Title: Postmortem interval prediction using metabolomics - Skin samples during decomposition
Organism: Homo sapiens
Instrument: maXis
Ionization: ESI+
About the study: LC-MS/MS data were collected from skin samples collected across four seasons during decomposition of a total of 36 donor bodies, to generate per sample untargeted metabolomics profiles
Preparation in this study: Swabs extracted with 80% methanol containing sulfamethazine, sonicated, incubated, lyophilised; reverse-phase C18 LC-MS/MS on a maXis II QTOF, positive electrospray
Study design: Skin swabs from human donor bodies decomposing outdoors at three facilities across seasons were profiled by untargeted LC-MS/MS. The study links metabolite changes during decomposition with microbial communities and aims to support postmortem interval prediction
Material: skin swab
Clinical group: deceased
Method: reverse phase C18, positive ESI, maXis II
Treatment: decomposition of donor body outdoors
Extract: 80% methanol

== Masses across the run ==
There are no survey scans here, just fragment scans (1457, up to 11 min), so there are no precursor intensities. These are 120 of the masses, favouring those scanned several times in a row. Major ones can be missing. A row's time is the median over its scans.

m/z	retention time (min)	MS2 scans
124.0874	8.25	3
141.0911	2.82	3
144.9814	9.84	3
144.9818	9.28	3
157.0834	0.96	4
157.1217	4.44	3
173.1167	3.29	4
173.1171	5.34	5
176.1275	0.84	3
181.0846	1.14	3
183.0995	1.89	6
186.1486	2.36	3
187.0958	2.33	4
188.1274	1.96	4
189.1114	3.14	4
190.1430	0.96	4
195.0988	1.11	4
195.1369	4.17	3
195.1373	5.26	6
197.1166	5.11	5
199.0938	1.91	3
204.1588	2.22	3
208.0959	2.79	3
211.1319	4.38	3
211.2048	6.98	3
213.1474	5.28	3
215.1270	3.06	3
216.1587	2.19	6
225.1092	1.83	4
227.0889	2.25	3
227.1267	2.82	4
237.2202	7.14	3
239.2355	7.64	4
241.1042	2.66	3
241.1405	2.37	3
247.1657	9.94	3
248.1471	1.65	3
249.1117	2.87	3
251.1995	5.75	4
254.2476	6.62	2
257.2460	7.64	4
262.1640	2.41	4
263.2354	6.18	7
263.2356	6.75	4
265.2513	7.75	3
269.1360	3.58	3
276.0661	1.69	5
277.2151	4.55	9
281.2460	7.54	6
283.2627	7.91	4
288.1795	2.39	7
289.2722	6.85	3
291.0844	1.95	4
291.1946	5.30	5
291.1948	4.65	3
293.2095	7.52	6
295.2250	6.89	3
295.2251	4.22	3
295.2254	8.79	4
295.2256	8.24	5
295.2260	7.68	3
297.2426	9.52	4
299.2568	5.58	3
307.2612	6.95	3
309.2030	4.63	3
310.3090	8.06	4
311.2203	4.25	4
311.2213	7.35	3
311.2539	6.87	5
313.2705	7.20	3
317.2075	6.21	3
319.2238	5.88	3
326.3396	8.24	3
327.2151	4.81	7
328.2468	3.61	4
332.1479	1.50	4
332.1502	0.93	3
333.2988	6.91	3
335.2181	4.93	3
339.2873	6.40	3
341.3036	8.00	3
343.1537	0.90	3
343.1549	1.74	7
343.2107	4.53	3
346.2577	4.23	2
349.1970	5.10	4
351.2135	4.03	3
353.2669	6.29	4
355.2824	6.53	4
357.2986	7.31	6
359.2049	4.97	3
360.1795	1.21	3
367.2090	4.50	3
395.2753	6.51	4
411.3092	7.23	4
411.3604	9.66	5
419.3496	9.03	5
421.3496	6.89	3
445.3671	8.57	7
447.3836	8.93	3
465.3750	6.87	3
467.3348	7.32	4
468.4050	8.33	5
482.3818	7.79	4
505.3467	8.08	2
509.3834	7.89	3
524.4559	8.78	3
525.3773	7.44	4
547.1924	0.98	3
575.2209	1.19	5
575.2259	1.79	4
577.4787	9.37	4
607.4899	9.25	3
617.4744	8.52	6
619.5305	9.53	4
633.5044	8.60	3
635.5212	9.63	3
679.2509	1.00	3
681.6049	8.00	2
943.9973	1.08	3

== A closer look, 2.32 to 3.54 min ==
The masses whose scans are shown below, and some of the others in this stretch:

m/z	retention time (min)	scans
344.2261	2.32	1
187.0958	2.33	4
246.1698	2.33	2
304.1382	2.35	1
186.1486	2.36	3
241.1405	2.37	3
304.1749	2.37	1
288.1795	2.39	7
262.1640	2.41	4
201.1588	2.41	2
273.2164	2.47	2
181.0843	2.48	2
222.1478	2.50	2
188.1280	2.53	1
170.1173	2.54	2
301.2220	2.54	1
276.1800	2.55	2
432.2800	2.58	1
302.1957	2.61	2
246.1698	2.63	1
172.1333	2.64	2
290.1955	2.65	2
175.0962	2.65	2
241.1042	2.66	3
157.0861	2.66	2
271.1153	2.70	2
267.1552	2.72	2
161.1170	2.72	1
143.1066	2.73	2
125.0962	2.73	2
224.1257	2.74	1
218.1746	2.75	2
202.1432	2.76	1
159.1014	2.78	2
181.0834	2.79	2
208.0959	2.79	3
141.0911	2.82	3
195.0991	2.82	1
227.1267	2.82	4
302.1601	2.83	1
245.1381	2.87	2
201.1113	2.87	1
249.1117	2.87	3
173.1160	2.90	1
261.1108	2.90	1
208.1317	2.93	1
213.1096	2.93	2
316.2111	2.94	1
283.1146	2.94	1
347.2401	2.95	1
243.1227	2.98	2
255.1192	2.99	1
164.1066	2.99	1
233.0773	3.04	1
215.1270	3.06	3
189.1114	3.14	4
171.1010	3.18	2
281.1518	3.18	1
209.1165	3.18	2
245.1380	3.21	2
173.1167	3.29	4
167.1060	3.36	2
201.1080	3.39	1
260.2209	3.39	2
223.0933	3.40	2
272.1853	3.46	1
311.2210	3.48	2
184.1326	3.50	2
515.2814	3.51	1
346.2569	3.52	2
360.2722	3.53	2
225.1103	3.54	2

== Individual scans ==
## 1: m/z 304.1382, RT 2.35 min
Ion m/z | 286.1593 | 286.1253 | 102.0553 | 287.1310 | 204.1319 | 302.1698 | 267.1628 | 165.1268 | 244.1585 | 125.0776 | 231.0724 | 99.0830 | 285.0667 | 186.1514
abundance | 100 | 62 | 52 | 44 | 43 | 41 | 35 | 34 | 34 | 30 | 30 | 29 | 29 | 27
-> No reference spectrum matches. No formula scored well. By mass alone: 102.0553 C4H8NO2+.

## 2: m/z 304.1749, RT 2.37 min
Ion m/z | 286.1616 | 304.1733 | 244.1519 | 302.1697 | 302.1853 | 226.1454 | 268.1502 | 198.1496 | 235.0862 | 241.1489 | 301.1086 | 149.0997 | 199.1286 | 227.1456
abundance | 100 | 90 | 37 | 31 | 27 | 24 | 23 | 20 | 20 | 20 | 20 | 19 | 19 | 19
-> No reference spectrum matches. No formula scored well.

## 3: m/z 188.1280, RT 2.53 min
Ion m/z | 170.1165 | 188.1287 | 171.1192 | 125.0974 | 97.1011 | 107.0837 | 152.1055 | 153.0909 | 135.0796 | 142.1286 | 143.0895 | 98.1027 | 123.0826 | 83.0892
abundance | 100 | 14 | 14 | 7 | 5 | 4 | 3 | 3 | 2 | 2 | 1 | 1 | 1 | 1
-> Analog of Azelaic acid (O=C(O)CCCCCCCC(=O)O); mass difference -0.9840, +HN -O. Ion C9H18NO3+, neutral C9H17NO3. Most simply O replaced by NH (such as acid to amide), position undetermined. The scaffold is a hypothesis.
Peaks:
- 97.1011: C7H13+ (C2H5NO3 lost)
- 125.0974: C8H13O+ (CH5NO2 lost)
- 135.0796: C9H11O+ (2 H2O + NH3 lost)
- 152.1055: C9H14NO+ (2 H2O lost)
- 153.0909: C9H13O2+ (H2O + NH3 lost)
- 170.1165: C9H16NO2+ (H2O lost)
- 188.1287: C9H18NO3+ precursor

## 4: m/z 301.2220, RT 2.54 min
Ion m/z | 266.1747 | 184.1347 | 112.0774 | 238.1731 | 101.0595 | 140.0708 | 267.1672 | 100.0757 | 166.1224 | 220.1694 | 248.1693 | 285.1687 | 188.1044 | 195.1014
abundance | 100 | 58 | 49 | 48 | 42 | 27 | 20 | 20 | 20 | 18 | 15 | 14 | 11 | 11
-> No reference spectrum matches. No formula scored well. By mass alone: 112.0774 C6H10NO+.

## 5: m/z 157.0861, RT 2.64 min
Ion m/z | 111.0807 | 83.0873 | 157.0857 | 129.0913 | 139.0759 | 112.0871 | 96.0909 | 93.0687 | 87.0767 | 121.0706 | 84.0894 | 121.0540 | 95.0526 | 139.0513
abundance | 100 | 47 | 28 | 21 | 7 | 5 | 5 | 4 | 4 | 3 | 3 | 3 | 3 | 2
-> Ion formula C8H13O3+; adduct and structure open. (p = 1.00).
Peaks:
- 83.0873: C6H11+ (C2H2O3 lost)
- 93.0687: C7H9+ (CH2O2 + H2O lost)
- 111.0807: C7H11O+ (CH2O2 lost)
- 129.0913: C7H13O2+ (CO lost)
- 139.0759: C8H11O2+ (H2O lost)
- 157.0857: C8H13O3+ precursor

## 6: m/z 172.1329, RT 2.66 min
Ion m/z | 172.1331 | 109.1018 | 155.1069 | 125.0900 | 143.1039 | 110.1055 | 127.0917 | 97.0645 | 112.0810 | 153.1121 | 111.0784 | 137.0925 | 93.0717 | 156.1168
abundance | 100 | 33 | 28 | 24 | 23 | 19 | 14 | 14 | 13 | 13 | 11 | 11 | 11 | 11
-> Ion formula C9H18NO2+; adduct and structure open.

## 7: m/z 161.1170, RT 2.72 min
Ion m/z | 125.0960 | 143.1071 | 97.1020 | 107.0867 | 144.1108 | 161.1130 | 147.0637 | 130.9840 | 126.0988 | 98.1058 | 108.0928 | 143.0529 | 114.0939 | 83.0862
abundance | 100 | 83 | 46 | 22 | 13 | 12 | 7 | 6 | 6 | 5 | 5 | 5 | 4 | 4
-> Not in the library, but it fragments like Azelaic acid (O=C(O)CCCCCCCC(=O)O) offset by -27.9949 = -CO. Ion C8H17O3+, neutral C8H16O3. The scaffold is a hypothesis.
Peaks:
- 83.0862: C6H11+ (C2H6O3 lost)
- 97.1020: C7H13+ (CH2O2 + H2O lost)
- 107.0867: C8H11+ (3 H2O lost)
- 125.0960: C8H13O+ (2 H2O lost)
- 143.1071: C8H15O2+ (H2O lost)

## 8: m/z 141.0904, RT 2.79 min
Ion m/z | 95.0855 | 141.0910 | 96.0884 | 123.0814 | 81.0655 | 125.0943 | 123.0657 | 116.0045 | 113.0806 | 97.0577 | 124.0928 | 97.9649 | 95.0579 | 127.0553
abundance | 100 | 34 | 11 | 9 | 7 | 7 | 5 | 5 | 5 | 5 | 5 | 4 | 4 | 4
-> Ion formula C8H13O2+; adduct and structure open. A better scan would help confirm this. (p = 0.96).
Peaks:
- 95.0855: C7H11+ (CH2O2 lost)
- 123.0814: C8H11O+ (H2O lost)
- 141.0910: C8H13O2+ precursor

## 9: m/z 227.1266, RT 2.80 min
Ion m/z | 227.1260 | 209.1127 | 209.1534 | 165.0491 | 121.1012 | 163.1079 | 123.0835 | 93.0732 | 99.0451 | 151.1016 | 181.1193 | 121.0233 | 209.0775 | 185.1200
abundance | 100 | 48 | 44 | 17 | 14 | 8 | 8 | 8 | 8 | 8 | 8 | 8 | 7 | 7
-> Tentative composition C12H19O4+.

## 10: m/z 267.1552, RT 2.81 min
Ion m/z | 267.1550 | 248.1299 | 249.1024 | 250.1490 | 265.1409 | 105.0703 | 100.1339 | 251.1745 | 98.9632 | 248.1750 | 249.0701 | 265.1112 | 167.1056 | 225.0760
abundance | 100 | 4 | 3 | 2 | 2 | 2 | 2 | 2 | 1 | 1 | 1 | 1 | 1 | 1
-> Ion formula C13H24NaO4+; adduct and structure open. A better scan would help confirm this.

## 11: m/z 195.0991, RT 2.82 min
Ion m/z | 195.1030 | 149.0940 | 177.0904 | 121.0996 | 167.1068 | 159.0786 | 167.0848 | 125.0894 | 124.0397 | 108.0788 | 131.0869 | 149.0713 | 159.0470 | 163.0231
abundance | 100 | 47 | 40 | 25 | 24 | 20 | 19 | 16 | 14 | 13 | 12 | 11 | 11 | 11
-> Ion formula C11H15O3+; adduct and structure open. A better scan would help confirm this.

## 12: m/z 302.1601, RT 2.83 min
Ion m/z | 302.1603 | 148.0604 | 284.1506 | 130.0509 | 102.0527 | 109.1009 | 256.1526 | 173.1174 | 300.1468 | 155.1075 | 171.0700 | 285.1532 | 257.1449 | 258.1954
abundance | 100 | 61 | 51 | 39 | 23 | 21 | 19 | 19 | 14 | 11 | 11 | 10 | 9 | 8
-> Tentative composition C14H24NO6+. (p = 0.80). Class: Carboxylic acids and derivatives.
Peaks:
- 109.1009: C8H13+ (C6H11NO6 lost)
- 130.0509: C5H8NO3+ (C9H16O3 lost)
- 148.0604: C5H10NO4+ (C9H14O2 lost)
- 155.1075: C9H15O2+ (C5H9NO4 lost)
- 173.1174: C9H17O3+ (C5H7NO3 lost)
- 256.1526: C13H22NO4+ (CH2O2 lost)
- 284.1506: C14H22NO5+ (H2O lost)
- 302.1603: C14H24NO6+ precursor

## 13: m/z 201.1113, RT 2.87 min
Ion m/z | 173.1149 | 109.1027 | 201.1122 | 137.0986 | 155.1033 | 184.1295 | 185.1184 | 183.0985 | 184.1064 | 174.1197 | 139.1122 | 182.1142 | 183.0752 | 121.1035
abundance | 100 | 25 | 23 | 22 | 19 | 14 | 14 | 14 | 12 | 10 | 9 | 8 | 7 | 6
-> Ion formula C10H17O4+; adduct and structure open. A better scan would help confirm this.

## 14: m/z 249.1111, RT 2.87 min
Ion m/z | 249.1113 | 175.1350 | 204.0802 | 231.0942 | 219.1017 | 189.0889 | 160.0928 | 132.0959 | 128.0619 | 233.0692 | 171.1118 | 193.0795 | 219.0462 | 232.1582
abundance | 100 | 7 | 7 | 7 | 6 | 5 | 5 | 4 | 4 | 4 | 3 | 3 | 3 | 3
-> Tentative composition C14H17O4+. A better scan would help confirm this.

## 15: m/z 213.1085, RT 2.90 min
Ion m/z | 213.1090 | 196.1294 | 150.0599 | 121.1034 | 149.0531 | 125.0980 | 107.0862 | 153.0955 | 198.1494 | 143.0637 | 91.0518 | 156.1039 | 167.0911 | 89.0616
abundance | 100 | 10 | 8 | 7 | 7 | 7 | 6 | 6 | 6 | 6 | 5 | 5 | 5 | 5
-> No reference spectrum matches. No formula scored well. By mass alone: 107.0862 C8H11+.

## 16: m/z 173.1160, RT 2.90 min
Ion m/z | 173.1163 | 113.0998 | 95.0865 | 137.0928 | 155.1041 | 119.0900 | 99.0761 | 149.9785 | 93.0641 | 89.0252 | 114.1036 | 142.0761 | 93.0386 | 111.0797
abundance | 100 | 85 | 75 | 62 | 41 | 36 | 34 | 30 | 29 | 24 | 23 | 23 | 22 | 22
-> Tentative composition C9H17O3+.

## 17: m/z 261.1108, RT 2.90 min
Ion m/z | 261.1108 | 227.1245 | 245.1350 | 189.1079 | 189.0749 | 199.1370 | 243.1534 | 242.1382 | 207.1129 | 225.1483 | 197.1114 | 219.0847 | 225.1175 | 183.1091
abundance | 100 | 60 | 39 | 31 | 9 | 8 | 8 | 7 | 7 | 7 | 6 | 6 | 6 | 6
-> Tentative composition C13H18NaO4+. This ion alone may not settle the call.

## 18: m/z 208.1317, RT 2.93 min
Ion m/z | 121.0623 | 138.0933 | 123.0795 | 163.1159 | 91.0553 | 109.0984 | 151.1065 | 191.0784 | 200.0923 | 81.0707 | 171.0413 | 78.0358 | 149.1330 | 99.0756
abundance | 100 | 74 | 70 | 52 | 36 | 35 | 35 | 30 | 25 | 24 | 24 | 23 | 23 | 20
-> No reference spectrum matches. No formula scored well. By mass alone: 149.1330 C11H17+, 81.0707 C6H9+.

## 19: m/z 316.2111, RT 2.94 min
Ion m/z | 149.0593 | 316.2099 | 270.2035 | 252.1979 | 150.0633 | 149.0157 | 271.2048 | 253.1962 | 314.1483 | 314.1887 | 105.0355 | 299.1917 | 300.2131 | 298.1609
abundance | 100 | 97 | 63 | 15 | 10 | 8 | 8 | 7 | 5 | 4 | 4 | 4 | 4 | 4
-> Tentative composition C16H30NO5+. A better scan would help confirm this. (p = 0.75).
Peaks:
- 149.0593: C9H9O2+
- 252.1979: C15H26NO2+ (CH2O2 + H2O lost)
- 270.2035: C15H28NO3+ (CH2O2 lost)
- 316.2099: C16H30NO5+ precursor

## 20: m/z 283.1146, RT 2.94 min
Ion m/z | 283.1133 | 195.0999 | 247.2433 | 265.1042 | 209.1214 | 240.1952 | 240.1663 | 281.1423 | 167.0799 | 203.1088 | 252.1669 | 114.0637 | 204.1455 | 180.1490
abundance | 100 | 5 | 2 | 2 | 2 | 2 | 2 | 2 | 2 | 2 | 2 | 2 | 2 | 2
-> Tentative composition C12H20NaO6+. This ion alone may not settle the call.

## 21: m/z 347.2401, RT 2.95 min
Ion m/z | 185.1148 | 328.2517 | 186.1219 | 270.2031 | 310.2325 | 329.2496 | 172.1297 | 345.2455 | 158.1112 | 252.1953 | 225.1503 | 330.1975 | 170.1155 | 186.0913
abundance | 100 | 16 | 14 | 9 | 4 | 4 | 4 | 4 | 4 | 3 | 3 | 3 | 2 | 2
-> Tentative composition C16H36NaO6+. A better scan would help confirm this. (p = 0.84).
Peaks:
- 185.1148: C8H18NaO3+ (C8H18O3 lost)

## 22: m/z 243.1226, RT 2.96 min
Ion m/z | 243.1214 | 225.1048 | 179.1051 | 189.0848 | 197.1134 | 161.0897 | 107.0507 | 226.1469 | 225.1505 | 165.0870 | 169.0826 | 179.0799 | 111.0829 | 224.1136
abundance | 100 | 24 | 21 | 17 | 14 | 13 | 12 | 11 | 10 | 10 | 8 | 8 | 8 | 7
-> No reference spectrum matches. No formula scored well. Mass differences fit C5H8O4 to 111.0829.

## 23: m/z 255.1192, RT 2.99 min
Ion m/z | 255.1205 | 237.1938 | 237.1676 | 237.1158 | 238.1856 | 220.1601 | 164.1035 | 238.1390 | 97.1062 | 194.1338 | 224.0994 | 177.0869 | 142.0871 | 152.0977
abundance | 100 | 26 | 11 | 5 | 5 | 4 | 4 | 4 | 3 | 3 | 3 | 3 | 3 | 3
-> Ion formula C11H20NaO5+; adduct and structure open. This ion alone may not settle the call.

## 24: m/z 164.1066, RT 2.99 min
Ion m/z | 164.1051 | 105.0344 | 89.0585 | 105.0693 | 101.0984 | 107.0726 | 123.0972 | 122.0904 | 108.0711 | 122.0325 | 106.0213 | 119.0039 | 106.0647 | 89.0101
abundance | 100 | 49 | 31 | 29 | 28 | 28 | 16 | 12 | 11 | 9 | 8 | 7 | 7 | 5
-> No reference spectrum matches. No formula scored well. Mass differences fit C3H9N to 105.0344.

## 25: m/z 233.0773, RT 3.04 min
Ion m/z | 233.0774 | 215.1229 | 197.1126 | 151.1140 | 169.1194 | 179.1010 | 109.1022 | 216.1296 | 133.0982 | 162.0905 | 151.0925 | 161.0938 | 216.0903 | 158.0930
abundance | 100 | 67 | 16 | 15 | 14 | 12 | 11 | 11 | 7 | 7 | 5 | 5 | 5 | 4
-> Tentative composition C11H14NaO4+. This ion alone may not settle the call. Much of the strong signal is not assigned to this ion.

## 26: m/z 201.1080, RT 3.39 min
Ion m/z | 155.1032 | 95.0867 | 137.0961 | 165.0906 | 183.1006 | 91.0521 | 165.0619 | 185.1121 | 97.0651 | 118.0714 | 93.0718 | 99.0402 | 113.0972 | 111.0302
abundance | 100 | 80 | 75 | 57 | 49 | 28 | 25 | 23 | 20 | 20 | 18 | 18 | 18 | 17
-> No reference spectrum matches. No formula scored well. Mass differences fit CH2O2 to 155.1032. By mass alone: 95.0867 C7H11+.

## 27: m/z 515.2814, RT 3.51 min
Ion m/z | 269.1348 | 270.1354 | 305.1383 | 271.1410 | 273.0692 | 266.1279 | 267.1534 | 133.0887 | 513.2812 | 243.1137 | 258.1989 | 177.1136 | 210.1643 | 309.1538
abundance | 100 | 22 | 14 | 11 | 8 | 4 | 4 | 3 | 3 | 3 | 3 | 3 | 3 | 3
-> Tentatively 9-(3-hydroxypropoxy)-9-oxononanoic acid, O=C(O)CCCCCCCC(=O)OCCCO (C12H22O5, [2M+Na]+). This ion alone may not settle the call. (p = 0.58)

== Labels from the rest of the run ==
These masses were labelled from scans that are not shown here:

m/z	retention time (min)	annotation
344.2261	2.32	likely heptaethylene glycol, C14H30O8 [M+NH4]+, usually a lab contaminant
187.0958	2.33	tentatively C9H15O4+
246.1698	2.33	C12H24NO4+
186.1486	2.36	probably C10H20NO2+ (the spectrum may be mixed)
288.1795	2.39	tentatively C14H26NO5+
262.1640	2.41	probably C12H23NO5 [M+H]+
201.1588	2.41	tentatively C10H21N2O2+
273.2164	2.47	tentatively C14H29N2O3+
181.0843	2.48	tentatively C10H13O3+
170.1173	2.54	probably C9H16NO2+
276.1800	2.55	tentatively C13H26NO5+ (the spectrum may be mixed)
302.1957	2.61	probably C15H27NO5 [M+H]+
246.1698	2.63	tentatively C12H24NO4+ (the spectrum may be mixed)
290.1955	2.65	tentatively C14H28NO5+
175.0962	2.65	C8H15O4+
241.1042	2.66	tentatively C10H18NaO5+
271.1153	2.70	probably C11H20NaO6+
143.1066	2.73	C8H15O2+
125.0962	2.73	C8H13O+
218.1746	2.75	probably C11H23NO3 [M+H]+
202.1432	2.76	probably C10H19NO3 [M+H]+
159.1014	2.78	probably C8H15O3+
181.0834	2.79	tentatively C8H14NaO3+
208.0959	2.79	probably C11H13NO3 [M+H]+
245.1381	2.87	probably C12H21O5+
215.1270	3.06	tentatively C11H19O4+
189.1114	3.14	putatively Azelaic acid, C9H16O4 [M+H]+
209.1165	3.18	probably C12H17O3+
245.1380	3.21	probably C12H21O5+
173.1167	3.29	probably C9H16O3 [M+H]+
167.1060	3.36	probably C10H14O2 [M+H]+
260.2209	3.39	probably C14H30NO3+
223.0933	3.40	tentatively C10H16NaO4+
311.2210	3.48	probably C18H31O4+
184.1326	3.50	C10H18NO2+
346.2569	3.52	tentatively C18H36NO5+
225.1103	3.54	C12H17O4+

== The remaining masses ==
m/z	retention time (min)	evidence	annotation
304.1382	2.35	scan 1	no label
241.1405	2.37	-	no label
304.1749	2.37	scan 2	no label
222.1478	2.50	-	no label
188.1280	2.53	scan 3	C9H18NO3+
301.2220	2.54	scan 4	no label
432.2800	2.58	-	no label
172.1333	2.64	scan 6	probably C9H18NO2+
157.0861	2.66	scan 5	C8H13O3+
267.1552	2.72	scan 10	probably C13H24NaO4+
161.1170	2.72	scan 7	C8H17O3+
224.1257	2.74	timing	probably [M+Na]+ of the molecule that gives 202.1432 (C10H19NO3)
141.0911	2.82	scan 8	probably C8H13O2+
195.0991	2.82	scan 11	probably C11H15O3+
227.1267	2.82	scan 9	tentatively C12H19O4+
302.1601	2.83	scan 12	tentatively C14H24NO6+
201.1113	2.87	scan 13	probably C10H17O4+
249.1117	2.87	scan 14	tentatively C14H17O4+
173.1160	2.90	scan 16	tentatively C9H17O3+
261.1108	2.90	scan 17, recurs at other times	tentatively C13H18NaO4+ (perhaps background, or a peak's tail)
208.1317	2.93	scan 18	no label
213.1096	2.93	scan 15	no label
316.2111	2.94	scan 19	tentatively C16H30NO5+
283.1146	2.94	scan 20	tentatively C12H20NaO6+
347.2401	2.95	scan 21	tentatively C16H36NaO6+
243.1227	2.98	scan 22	no label
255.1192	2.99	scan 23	probably C11H20NaO5+
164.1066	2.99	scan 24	no label
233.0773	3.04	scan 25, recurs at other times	tentatively C11H14NaO4+ (the spectrum may be mixed) (perhaps background, or a peak's tail)
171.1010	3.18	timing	probably [M+H-H2O]+ of the molecule that gives 189.1114 (putatively Azelaic acid)
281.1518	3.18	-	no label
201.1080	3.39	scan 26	no label
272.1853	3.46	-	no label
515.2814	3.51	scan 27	tentatively 9-(3-hydroxypropoxy)-9-oxononanoic acid, C12H22O5 [2M+Na]+, usually a lab contaminant
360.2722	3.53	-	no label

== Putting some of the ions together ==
- At 2.76 min, 2 masses probably come from one molecule, C10H19NO3: 202.1432 [M+H]+ and 224.1257 [M+Na]+.
- At 3.14 min, 2 masses probably come from one molecule, putatively Azelaic acid (C9H16O4): 189.1114 [M+H]+ and 171.1010 [M+H-H2O]+.